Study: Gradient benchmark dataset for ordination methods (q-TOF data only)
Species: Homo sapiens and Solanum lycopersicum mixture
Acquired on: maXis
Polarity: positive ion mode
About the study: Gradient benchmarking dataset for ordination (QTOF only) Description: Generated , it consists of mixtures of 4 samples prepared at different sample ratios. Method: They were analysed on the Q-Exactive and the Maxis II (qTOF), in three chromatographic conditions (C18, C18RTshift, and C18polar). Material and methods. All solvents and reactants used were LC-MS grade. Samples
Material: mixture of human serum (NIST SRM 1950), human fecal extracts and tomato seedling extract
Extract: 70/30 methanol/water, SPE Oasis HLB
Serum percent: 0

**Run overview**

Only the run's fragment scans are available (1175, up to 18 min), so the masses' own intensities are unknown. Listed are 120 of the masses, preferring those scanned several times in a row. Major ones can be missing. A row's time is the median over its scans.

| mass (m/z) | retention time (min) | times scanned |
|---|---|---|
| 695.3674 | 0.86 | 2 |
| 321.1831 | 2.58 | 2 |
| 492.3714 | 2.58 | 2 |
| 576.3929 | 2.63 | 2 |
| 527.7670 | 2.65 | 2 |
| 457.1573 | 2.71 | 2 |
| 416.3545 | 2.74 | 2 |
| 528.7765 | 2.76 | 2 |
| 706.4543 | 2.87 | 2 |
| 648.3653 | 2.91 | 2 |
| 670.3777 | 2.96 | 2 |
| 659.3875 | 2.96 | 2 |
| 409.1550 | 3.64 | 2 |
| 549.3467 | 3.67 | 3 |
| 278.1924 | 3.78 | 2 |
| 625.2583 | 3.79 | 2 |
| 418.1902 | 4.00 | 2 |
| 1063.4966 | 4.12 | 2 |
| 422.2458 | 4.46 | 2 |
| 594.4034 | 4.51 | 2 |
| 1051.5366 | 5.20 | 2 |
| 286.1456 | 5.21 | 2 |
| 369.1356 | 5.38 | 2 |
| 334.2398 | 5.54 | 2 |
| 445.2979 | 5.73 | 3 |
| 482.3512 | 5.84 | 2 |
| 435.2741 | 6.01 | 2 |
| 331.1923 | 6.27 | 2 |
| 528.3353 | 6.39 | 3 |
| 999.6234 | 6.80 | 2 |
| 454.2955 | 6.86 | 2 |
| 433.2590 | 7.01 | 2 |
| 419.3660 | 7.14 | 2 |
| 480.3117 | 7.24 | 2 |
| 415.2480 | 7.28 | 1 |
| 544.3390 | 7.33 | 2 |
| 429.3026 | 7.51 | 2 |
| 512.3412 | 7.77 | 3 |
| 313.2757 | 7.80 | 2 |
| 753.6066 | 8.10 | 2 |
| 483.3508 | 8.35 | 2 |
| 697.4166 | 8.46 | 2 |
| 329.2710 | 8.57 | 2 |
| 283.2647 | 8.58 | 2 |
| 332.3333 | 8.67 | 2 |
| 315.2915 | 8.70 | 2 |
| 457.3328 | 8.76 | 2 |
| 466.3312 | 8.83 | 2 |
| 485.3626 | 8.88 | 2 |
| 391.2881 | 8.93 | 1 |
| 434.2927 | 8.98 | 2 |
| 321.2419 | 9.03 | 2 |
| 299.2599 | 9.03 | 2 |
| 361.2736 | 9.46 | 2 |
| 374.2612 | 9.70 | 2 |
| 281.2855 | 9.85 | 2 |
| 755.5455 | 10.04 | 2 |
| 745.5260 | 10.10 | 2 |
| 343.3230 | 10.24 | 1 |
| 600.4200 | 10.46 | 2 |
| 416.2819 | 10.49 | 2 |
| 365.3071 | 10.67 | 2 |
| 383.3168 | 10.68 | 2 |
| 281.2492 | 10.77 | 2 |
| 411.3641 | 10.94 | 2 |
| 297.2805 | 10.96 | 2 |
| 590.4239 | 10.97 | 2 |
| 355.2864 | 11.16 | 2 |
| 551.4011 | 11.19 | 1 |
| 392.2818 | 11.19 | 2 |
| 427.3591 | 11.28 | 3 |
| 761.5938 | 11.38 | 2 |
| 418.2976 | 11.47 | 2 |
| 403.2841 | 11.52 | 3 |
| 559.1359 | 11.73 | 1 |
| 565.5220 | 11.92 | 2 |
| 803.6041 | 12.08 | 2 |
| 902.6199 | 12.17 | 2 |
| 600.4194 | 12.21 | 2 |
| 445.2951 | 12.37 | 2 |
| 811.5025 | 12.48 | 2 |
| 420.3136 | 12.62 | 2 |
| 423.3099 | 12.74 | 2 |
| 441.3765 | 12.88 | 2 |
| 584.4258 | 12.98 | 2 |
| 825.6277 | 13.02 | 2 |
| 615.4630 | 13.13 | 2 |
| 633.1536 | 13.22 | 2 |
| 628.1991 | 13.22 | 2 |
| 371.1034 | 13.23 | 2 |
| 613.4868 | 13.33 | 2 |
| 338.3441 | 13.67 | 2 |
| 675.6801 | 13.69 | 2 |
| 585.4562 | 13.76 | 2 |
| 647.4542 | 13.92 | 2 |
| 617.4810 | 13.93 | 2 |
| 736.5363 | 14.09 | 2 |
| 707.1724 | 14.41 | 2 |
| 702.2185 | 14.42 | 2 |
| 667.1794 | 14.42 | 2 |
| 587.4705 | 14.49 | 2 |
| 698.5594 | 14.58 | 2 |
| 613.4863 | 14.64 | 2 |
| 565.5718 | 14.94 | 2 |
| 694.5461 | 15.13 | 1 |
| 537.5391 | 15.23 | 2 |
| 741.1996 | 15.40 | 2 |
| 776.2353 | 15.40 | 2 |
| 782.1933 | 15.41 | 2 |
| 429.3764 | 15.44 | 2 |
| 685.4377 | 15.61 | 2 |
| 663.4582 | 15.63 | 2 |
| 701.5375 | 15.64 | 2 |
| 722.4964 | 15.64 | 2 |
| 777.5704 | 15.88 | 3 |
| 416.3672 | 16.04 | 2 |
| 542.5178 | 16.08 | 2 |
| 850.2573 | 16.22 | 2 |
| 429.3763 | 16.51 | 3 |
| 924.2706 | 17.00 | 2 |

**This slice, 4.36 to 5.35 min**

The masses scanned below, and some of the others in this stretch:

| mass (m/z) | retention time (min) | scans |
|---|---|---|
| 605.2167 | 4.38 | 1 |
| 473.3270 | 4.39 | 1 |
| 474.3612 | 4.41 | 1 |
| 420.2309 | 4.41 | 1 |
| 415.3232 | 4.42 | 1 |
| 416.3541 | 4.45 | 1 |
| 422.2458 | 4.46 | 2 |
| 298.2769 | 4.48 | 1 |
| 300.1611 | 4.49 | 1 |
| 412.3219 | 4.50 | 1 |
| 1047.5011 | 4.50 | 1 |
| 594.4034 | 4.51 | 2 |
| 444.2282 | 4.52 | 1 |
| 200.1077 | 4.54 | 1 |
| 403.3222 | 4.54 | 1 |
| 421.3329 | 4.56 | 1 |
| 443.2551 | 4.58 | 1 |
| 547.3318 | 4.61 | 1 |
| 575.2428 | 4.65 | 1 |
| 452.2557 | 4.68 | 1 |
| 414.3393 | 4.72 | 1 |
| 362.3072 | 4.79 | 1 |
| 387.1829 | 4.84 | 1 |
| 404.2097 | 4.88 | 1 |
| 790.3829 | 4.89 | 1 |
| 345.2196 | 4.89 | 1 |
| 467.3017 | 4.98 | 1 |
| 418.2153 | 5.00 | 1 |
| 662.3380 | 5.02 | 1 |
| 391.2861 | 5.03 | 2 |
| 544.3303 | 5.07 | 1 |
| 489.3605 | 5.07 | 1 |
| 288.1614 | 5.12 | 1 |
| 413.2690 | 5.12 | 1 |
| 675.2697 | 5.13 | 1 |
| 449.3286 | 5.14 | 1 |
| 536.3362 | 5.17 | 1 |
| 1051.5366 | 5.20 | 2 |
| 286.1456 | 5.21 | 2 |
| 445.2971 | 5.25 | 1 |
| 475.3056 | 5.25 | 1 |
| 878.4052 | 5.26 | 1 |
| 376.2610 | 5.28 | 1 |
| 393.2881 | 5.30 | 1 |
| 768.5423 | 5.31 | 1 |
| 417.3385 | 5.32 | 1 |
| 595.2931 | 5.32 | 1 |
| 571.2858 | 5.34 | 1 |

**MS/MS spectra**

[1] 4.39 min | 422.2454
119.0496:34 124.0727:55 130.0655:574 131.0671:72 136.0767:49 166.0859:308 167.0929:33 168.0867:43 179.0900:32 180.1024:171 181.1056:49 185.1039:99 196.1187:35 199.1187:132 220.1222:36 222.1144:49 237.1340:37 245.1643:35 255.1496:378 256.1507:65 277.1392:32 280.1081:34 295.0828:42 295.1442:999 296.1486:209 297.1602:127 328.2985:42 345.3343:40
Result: C25H32N3O3+; most likely C25H31N3O3 as [M+H]+. No structure assigned. A better scan would help confirm this. Confidence 0.79.
Fragment ions:
297.1602 = C18H21N2O2+ loss of C7H11NO
295.1442 = C18H19N2O2+ loss of C7H13NO
255.1496 = C16H19N2O+ loss of C9H13NO2
180.1024 = C10H14NO2+
166.0859 = C9H12NO2+
136.0767 = C8H10NO+
130.0655 = C9H8N+

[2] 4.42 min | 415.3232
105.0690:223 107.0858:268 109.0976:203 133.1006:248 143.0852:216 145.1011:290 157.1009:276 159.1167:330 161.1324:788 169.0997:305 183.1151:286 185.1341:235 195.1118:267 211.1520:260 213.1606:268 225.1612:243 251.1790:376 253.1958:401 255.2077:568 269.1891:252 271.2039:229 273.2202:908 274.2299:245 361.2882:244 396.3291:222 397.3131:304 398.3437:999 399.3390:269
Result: Best ion formula, uncertain: C27H43O3+.

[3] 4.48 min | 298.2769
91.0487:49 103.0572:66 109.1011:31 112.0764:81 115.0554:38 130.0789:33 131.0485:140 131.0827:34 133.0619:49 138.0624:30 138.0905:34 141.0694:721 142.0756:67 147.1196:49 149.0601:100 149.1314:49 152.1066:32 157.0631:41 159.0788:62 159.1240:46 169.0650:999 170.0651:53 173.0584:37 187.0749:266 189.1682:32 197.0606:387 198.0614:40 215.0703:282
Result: No confident match or formula.

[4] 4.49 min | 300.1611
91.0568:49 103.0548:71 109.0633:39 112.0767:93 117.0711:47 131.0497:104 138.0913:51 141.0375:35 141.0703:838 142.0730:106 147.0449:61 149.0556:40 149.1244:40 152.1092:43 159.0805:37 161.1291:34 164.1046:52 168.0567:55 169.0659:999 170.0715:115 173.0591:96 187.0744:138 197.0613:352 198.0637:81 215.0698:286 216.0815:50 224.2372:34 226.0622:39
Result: Ion formula C18H22NO3+; adduct and structure open. Confidence 1.00.
Fragment ions:
216.0815 = C16H10N+
215.0698 = C13H11O3+ loss of C5H11N
173.0591 = C11H9O2+ loss of C7H13NO
169.0659 = C12H9O+ loss of C6H13NO2
147.0449 = C9H7O2+ loss of C9H15NO
141.0703 = C11H9+ loss of C7H13NO3
138.0913 = C8H12NO+ loss of C10H10O2
131.0497 = C9H7O+ loss of C9H15NO2
112.0767 = C6H10NO+ loss of C12H12O2
103.0548 = C8H7+ loss of C10H15NO3

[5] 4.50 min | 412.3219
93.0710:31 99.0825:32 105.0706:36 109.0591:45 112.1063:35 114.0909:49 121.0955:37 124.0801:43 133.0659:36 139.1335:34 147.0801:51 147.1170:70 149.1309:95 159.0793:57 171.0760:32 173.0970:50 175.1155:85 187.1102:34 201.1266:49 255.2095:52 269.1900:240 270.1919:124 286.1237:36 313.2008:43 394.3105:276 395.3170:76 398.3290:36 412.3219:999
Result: Ion formula C27H42NO2+; adduct and structure open.

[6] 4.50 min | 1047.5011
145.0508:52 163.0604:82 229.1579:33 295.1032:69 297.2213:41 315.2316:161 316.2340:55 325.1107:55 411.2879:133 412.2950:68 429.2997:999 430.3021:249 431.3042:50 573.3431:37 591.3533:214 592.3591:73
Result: C50H79O23+; most likely C50H78O23 as [M+H]+. No structure assigned. Confidence 0.84. Class: Steroids and steroid derivatives. A better scan would help confirm this.
Fragment ions:
591.3533 = C33H51O9+
429.2997 = C27H41O4+
411.2879 = C27H39O3+
315.2316 = C21H31O2+
297.2213 = C21H29O+
295.1032 = C11H19O9+
163.0604 = C6H11O5+

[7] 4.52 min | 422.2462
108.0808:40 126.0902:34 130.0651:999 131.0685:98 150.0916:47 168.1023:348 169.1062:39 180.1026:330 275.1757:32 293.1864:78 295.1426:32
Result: C25H32N3O3+; most likely C25H31N3O3 as [M+H]+. No structure assigned. Confidence 0.90.
Fragment ions:
293.1864 = C16H25N2O3+ loss of C9H7N
180.1026 = C10H14NO2+
168.1023 = C9H14NO2+
150.0916 = C9H12NO+
130.0651 = C9H8N+
108.0808 = C7H10N+

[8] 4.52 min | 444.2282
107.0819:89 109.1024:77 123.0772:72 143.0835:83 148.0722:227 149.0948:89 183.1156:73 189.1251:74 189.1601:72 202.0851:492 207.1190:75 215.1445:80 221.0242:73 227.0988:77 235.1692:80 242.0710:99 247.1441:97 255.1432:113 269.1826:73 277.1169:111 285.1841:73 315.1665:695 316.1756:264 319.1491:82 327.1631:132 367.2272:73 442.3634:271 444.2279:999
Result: Appears at about the same time as scan 1, and the two masses fit one molecule, C25H31N3O3, as [M+H]+ there and [M+Na]+ here. So this ion is probably C25H31N3NaO3+.
Fragment ions:
444.2279 = precursor
367.2272 = C24H31O3+ loss of CN3Na
327.1631 = C23H21NO+•
316.1756 = C16H25N2NaO3+•
315.1665 = C16H24N2NaO3+ loss of C9H7N
247.1441 = C14H19N2O2+ loss of C11H12NNaO
235.1692 = C15H23O2+
202.0851 = C10H13NNaO2+
189.1601 = C9H21N2O2+
189.1251 = C11H18NaO+
148.0722 = C4H10N3O3+
107.0819 = C3H11N2O2+

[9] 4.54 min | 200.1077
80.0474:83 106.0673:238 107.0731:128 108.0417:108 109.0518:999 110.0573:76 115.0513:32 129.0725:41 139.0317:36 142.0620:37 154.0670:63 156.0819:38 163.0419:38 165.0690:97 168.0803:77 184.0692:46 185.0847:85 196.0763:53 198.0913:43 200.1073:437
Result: C13H14NO+; most likely C13H13NO as [M+H]+. No structure assigned. Confidence 0.93. Class: Benzene and substituted derivatives. A better scan would help confirm this.
Fragment ions:
200.1073 = precursor
168.0803 = C12H10N+ loss of CH4O
109.0518 = C6H7NO+•
107.0731 = C7H9N+•

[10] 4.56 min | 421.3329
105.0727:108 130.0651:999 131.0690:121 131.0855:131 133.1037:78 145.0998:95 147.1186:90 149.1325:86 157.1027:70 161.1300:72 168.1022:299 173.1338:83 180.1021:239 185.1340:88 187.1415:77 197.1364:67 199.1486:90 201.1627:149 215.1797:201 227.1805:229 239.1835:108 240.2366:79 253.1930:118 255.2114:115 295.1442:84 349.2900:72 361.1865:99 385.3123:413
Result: Best ion formula, uncertain: C26H45O4+. Another ion of the same compound would help confirm this. Much of the strong signal is not assigned to this ion.

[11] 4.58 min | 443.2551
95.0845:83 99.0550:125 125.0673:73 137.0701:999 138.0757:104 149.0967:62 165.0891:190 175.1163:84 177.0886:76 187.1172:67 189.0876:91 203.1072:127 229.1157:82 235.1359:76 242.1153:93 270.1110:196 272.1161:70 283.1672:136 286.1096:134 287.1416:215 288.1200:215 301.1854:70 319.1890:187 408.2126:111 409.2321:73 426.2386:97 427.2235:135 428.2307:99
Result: Small ions: 149.0967 C10H13O+, 99.0550 C4H7N2O+.

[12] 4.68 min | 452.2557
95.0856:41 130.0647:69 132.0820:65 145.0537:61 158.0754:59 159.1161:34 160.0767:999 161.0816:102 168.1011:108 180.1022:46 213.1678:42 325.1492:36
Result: Best ion formula, uncertain: C26H34N3O4+. Confidence 0.81.
Fragment ions:
180.1022 = C10H14NO2+
168.1011 = C9H14NO2+
160.0767 = C10H10NO+
130.0647 = C9H8N+
95.0856 = C7H11+

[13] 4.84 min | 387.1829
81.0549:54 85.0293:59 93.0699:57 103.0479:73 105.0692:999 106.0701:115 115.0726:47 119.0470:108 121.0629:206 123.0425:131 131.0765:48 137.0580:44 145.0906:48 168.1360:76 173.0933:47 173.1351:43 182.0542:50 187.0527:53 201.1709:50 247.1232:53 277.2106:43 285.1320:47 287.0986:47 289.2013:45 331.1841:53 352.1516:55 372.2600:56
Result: Best ion formula, uncertain: C22H27O6+. Another ion of the same compound would help confirm this. Confidence 0.72.
Fragment ions:
285.1320 = C14H21O6+ loss of C8H6
105.0692 = C8H9+
93.0699 = C7H9+
85.0293 = C4H5O2+

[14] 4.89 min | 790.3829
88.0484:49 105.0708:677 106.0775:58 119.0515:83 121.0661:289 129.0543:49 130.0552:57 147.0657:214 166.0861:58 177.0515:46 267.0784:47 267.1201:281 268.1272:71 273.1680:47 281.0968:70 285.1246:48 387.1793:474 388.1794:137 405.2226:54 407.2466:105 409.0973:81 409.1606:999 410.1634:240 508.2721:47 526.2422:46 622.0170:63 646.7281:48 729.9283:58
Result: Best ion formula, uncertain: C44H56NO12+. Another ion of the same compound would help confirm this. Confidence 0.73.
Fragment ions:
526.2422 = C29H36NO8+
508.2721 = C30H38NO6+
409.1606 = C31H21O+
407.2466 = C26H33NO3+•
405.2226 = C30H29O+
387.1793 = C22H27O6+
281.0968 = C21H13O+
166.0861 = C9H12NO2+
147.0657 = C6H11O4+
129.0543 = C6H9O3+
105.0708 = C8H9+

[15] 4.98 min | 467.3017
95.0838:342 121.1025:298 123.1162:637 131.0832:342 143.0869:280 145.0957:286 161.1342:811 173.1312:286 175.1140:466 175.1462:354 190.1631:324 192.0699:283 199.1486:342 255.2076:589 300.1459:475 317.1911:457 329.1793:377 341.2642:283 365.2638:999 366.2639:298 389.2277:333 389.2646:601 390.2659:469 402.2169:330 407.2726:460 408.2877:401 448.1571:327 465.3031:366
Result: Small ions: 123.1162 C9H15+.

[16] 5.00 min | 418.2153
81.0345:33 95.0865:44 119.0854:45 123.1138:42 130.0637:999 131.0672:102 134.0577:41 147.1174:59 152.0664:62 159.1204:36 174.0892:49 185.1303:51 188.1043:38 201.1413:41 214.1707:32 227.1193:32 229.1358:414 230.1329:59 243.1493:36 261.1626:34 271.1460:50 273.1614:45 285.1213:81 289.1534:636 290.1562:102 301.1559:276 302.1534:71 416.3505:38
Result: Best ion formula, uncertain: C25H28N3O3+. A better scan would help confirm this.

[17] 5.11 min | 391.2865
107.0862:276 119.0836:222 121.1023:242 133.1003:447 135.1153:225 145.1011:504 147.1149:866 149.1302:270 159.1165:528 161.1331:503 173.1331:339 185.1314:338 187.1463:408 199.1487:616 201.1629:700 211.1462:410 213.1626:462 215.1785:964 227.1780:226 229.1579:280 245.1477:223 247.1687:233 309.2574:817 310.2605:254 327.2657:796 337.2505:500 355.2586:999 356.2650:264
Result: [M+H]+ of 12-Ketolithocholic acid (C24H38O4); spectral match. CC(CCC(=O)O)C1CCC2C3CCC4CC(O)CCC4(C)C3CC(=O)C12C.
Fragment ions:
309.2574 = C23H33+
247.1687 = C16H23O2+ loss of C8H16O2
229.1579 = C16H21O+ loss of C8H18O3
215.1785 = C16H23+ loss of C8H16O4
201.1629 = C15H21+ loss of C9H18O4
199.1487 = C15H19+ loss of C9H20O4
173.1331 = C13H17+
161.1331 = C12H17+
159.1165 = C12H15+
145.1011 = C11H13+
107.0862 = C8H11+

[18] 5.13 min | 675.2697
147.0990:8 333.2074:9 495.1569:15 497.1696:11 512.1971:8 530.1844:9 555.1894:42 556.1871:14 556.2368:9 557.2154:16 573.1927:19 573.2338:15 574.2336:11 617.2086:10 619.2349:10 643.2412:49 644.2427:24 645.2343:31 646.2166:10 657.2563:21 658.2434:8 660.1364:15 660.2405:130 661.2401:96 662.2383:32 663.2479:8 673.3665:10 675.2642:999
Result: Precursor loses H2O to 657.2563, CH4O to 643.2412.

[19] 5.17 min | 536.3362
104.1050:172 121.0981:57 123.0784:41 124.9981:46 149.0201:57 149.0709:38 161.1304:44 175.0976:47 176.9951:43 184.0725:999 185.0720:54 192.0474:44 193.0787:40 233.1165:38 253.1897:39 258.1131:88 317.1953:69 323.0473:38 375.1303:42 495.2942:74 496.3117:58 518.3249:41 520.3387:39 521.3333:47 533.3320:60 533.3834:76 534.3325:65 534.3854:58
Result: C26H51NO8P+; most likely C26H50NO8P as [M+H]+. No structure assigned. Confidence 0.80. Class: Glycerophospholipids.
Fragment ions:
518.3249 = C26H49NO7P+ loss of H2O
258.1131 = C15H16NO3+
184.0725 = C5H15NO4P+
176.9951 = C5H6O5P+
175.0976 = C8H15O4+

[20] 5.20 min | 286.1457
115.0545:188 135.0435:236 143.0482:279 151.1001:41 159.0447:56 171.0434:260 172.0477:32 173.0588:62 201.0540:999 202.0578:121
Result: Level 2: Piperine | C17H19NO3 | [M+H]+ | O=C(C=CC=Cc1ccc2c(c1)OCO2)N1CCCCC1. (Alkaloids and derivatives).
Fragment ions:
201.0540 = C12H9O3+ (*C(=O)C=CC=Cc1ccc2c(c1)OCO2)
171.0434 = C11H7O2+ loss of C6H13NO
159.0447 = C10H7O2+ loss of C7H13NO
135.0435 = C8H7O2+ loss of C9H13NO
115.0545 = C9H7+ loss of C8H13NO3

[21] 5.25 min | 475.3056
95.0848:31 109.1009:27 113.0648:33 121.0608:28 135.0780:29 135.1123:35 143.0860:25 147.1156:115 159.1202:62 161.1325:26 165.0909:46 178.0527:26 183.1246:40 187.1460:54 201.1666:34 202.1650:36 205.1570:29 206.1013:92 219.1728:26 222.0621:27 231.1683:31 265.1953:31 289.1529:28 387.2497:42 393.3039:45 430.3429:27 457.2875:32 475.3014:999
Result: Best ion formula, uncertain: C26H44NaO6+.

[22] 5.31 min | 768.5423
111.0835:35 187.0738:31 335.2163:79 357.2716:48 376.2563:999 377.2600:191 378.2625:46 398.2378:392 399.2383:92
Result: [2M+NH4]+ of C21H33N3O3; best candidate, uncertain: CC(C)(C)C(=O)Nc1cc(NC(=O)C(C)(C)C)cc(NC(=O)C(C)(C)C)c1. Another ion of the same compound would help confirm this. Confidence 0.64.
Fragment ions:
398.2378 = C27H30N2O+•
376.2563 = C16H34N5O5+

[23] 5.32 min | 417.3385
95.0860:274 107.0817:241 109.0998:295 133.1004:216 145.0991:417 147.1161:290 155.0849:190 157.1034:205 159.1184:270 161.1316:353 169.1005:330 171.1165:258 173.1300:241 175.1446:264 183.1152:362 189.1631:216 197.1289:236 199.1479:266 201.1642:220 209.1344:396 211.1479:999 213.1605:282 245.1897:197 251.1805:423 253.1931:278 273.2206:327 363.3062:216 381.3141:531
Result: Ion formula C27H45O3+; adduct and structure open. A better scan would help confirm this.

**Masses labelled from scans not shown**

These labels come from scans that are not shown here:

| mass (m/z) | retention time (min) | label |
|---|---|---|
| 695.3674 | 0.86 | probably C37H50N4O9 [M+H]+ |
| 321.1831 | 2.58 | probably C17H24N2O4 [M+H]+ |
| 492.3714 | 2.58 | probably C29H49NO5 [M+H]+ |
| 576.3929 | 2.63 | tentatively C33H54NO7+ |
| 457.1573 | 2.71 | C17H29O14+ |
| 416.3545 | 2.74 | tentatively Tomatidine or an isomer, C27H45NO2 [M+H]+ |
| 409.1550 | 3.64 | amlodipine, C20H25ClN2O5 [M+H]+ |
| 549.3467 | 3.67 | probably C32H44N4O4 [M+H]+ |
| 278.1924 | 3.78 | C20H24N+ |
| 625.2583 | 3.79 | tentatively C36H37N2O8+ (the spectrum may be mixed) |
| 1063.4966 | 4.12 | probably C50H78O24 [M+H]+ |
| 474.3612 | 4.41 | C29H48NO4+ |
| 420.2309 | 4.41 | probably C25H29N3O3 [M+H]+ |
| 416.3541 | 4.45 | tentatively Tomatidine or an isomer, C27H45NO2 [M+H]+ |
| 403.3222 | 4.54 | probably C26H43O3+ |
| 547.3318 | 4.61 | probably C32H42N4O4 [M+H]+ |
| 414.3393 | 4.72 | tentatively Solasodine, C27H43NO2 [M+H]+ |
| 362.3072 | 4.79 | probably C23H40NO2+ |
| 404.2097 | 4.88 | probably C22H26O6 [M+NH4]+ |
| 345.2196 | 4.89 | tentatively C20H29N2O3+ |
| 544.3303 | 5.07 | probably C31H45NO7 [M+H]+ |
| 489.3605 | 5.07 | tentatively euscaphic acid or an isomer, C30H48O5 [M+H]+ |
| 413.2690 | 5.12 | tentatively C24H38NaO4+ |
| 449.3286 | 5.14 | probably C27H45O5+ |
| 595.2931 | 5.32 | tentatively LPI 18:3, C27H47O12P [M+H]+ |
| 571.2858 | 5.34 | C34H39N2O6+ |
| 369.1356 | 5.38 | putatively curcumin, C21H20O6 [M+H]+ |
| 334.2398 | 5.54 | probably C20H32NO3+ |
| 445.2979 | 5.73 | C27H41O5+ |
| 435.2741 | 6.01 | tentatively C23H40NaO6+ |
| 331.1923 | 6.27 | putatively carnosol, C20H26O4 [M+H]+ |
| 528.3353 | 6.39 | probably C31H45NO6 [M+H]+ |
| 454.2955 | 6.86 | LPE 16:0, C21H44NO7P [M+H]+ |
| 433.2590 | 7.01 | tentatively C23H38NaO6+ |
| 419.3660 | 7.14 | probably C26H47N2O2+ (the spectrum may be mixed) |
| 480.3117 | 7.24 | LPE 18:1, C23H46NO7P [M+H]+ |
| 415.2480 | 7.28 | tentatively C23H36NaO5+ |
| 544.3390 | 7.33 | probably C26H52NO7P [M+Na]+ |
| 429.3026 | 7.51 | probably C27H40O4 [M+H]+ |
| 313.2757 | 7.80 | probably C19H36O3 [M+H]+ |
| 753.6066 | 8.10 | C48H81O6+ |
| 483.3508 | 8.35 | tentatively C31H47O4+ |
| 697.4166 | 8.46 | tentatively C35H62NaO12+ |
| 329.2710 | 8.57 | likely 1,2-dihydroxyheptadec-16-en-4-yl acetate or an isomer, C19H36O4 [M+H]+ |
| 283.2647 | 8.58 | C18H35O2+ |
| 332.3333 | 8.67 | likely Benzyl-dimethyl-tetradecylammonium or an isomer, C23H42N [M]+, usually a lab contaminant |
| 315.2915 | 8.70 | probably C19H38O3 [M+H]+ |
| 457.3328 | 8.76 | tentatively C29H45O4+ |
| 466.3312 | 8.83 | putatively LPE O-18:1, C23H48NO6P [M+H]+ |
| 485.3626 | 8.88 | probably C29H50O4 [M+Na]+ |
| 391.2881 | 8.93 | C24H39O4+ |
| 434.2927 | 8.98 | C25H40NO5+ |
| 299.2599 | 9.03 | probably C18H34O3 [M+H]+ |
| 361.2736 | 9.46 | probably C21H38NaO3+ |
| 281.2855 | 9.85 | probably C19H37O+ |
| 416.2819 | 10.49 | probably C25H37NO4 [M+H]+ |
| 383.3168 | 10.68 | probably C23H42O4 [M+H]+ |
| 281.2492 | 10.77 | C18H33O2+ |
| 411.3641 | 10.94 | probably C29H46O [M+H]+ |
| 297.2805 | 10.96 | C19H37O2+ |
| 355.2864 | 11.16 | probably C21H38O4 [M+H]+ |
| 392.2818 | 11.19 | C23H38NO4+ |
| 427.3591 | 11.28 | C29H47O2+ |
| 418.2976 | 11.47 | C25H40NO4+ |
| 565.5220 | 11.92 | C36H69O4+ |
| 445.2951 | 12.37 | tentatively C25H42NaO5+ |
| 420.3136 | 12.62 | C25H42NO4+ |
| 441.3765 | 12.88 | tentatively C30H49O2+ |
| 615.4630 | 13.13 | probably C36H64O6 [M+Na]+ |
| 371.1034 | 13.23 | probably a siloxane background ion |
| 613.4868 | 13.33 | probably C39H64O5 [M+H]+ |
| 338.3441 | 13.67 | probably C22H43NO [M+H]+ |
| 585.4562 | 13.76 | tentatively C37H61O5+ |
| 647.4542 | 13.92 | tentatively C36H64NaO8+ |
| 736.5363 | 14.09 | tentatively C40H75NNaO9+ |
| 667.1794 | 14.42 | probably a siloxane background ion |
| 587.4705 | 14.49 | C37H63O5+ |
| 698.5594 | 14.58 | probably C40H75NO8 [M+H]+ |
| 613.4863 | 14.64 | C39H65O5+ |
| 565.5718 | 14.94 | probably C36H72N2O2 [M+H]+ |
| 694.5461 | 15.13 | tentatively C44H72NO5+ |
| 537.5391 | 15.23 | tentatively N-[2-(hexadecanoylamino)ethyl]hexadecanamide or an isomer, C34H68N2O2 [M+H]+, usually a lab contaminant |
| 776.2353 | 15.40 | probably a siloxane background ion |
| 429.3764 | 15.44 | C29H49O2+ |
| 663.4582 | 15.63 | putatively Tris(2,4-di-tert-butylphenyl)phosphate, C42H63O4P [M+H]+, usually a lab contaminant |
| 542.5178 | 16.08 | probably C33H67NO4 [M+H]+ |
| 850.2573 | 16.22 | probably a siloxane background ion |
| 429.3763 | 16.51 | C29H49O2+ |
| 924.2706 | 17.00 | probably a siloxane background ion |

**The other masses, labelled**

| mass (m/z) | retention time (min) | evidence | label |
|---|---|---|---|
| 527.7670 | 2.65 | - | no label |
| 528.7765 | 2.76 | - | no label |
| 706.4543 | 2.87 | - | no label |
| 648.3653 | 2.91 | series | probably a PEG-type polymer or detergent, in a series with steps of C2H4O |
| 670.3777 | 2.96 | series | probably a PEG-type polymer or detergent, in a series with steps of C2H4O |
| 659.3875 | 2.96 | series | probably a PEG-type polymer or detergent, in a series with steps of C2H4O |
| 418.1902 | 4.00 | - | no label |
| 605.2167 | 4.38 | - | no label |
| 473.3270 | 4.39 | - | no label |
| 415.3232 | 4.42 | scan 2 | tentatively C27H43O3+ |
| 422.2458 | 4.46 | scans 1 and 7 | probably C25H31N3O3 [M+H]+ |
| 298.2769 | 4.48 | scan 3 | no label |
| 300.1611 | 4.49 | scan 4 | C18H22NO3+ |
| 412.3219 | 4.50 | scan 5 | probably C27H42NO2+ |
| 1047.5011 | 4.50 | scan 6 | probably C50H78O23 [M+H]+ |
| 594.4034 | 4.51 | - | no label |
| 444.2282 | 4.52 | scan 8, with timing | probably [M+Na]+ of the molecule that gives 422.2458 (C25H31N3O3) |
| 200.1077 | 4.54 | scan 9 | probably C13H13NO [M+H]+ |
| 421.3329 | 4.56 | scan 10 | tentatively C26H45O4+ (the spectrum may be mixed) |
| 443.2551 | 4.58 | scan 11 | no label |
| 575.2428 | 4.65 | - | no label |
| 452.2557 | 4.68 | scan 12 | tentatively C26H34N3O4+ |
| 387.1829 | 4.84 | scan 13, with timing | probably [M+H]+ of the molecule that gives 404.2097 (C22H26O6) |
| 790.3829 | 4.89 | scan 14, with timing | probably [2M+NH4]+ of the molecule that gives 404.2097 (C22H26O6) |
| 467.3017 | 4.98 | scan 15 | no label |
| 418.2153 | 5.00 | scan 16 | tentatively C25H28N3O3+ |
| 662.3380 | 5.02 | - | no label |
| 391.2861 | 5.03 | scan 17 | putatively 12-Ketolithocholic acid, C24H38O4 [M+H]+ |
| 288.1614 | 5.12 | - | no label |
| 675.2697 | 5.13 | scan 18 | no label |
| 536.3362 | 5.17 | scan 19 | probably C26H50NO8P [M+H]+ |
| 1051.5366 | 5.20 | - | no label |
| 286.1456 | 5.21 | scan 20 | putatively Piperine, C17H19NO3 [M+H]+ |
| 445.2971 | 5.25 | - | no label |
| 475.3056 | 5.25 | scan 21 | tentatively C26H44NaO6+ |
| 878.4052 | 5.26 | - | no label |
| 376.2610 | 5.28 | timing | probably [M+H]+ of the molecule that gives 768.5423 (C21H33N3O3), usually a lab contaminant |
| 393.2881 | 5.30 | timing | probably [M+NH4]+ of the molecule that gives 768.5423 (C21H33N3O3), usually a lab contaminant |
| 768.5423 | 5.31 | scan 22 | tentatively CC(C)(C)C(=O)Nc1cc(NC(=O)C(C)(C)C)cc(NC(=O)C(C)(C)C)c1, C21H33N3O3 [2M+NH4]+, usually a lab contaminant |
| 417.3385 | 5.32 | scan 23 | probably C27H45O3+ |
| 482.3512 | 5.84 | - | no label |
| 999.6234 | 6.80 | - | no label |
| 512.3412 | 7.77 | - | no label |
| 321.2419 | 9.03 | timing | probably [M+Na]+ of the molecule that gives 299.2599 (C18H34O3) |
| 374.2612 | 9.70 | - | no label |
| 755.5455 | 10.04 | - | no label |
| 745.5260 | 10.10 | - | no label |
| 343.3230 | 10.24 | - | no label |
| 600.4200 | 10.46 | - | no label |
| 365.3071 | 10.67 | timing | probably [M+H-H2O]+ of the molecule that gives 383.3168 (C23H42O4) |
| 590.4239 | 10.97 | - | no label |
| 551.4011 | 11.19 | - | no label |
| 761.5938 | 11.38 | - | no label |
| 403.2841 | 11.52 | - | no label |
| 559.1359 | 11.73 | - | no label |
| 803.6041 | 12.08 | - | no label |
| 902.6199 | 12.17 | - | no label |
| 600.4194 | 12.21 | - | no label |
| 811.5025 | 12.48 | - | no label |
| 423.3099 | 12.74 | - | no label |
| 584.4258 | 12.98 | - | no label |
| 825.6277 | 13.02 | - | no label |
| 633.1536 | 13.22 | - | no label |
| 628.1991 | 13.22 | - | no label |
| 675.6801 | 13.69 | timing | probably [2M+H]+ of the molecule that gives 338.3441 (C22H43NO) |
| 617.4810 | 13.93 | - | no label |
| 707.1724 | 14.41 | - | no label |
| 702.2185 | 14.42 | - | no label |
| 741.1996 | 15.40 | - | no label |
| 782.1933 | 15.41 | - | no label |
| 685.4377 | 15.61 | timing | probably [M+Na]+ of the molecule that gives 663.4582 (putatively Tris(2,4-di-tert-butylphenyl)phosphate), usually a lab contaminant |
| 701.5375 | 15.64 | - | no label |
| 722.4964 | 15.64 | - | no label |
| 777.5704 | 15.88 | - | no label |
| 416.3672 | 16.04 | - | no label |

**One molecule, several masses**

- At 4.46 min, 2 masses probably come from one molecule, C25H31N3O3: 422.2458 [M+H]+ and 444.2282 [M+Na]+.
- At 4.88 min, 3 masses probably come from one molecule, C22H26O6: 404.2097 [M+NH4]+, 387.1829 [M+H]+ and 790.3829 [2M+NH4]+.
- At 5.31 min, 3 masses probably come from one molecule, tentatively CC(C)(C)C(=O)Nc1cc(NC(=O)C(C)(C)C)cc(NC(=O)C(C)(C)C)c1 (C21H33N3O3), usually a lab contaminant: 768.5423 [2M+NH4]+, 376.2610 [M+H]+ and 393.2881 [M+NH4]+.
- At 9.03 min, 2 masses probably come from one molecule, C18H34O3: 299.2599 [M+H]+ and 321.2419 [M+Na]+.
- At 10.68 min, 2 masses probably come from one molecule, C23H42O4: 383.3168 [M+H]+ and 365.3071 [M+H-H2O]+.
- At 13.67 min, 2 masses probably come from one molecule, C22H43NO: 338.3441 [M+H]+ and 675.6801 [2M+H]+.
- At 15.63 min, 2 masses probably come from one molecule, putatively Tris(2,4-di-tert-butylphenyl)phosphate (C42H63O4P), usually a lab contaminant: 663.4582 [M+H]+ and 685.4377 [M+Na]+.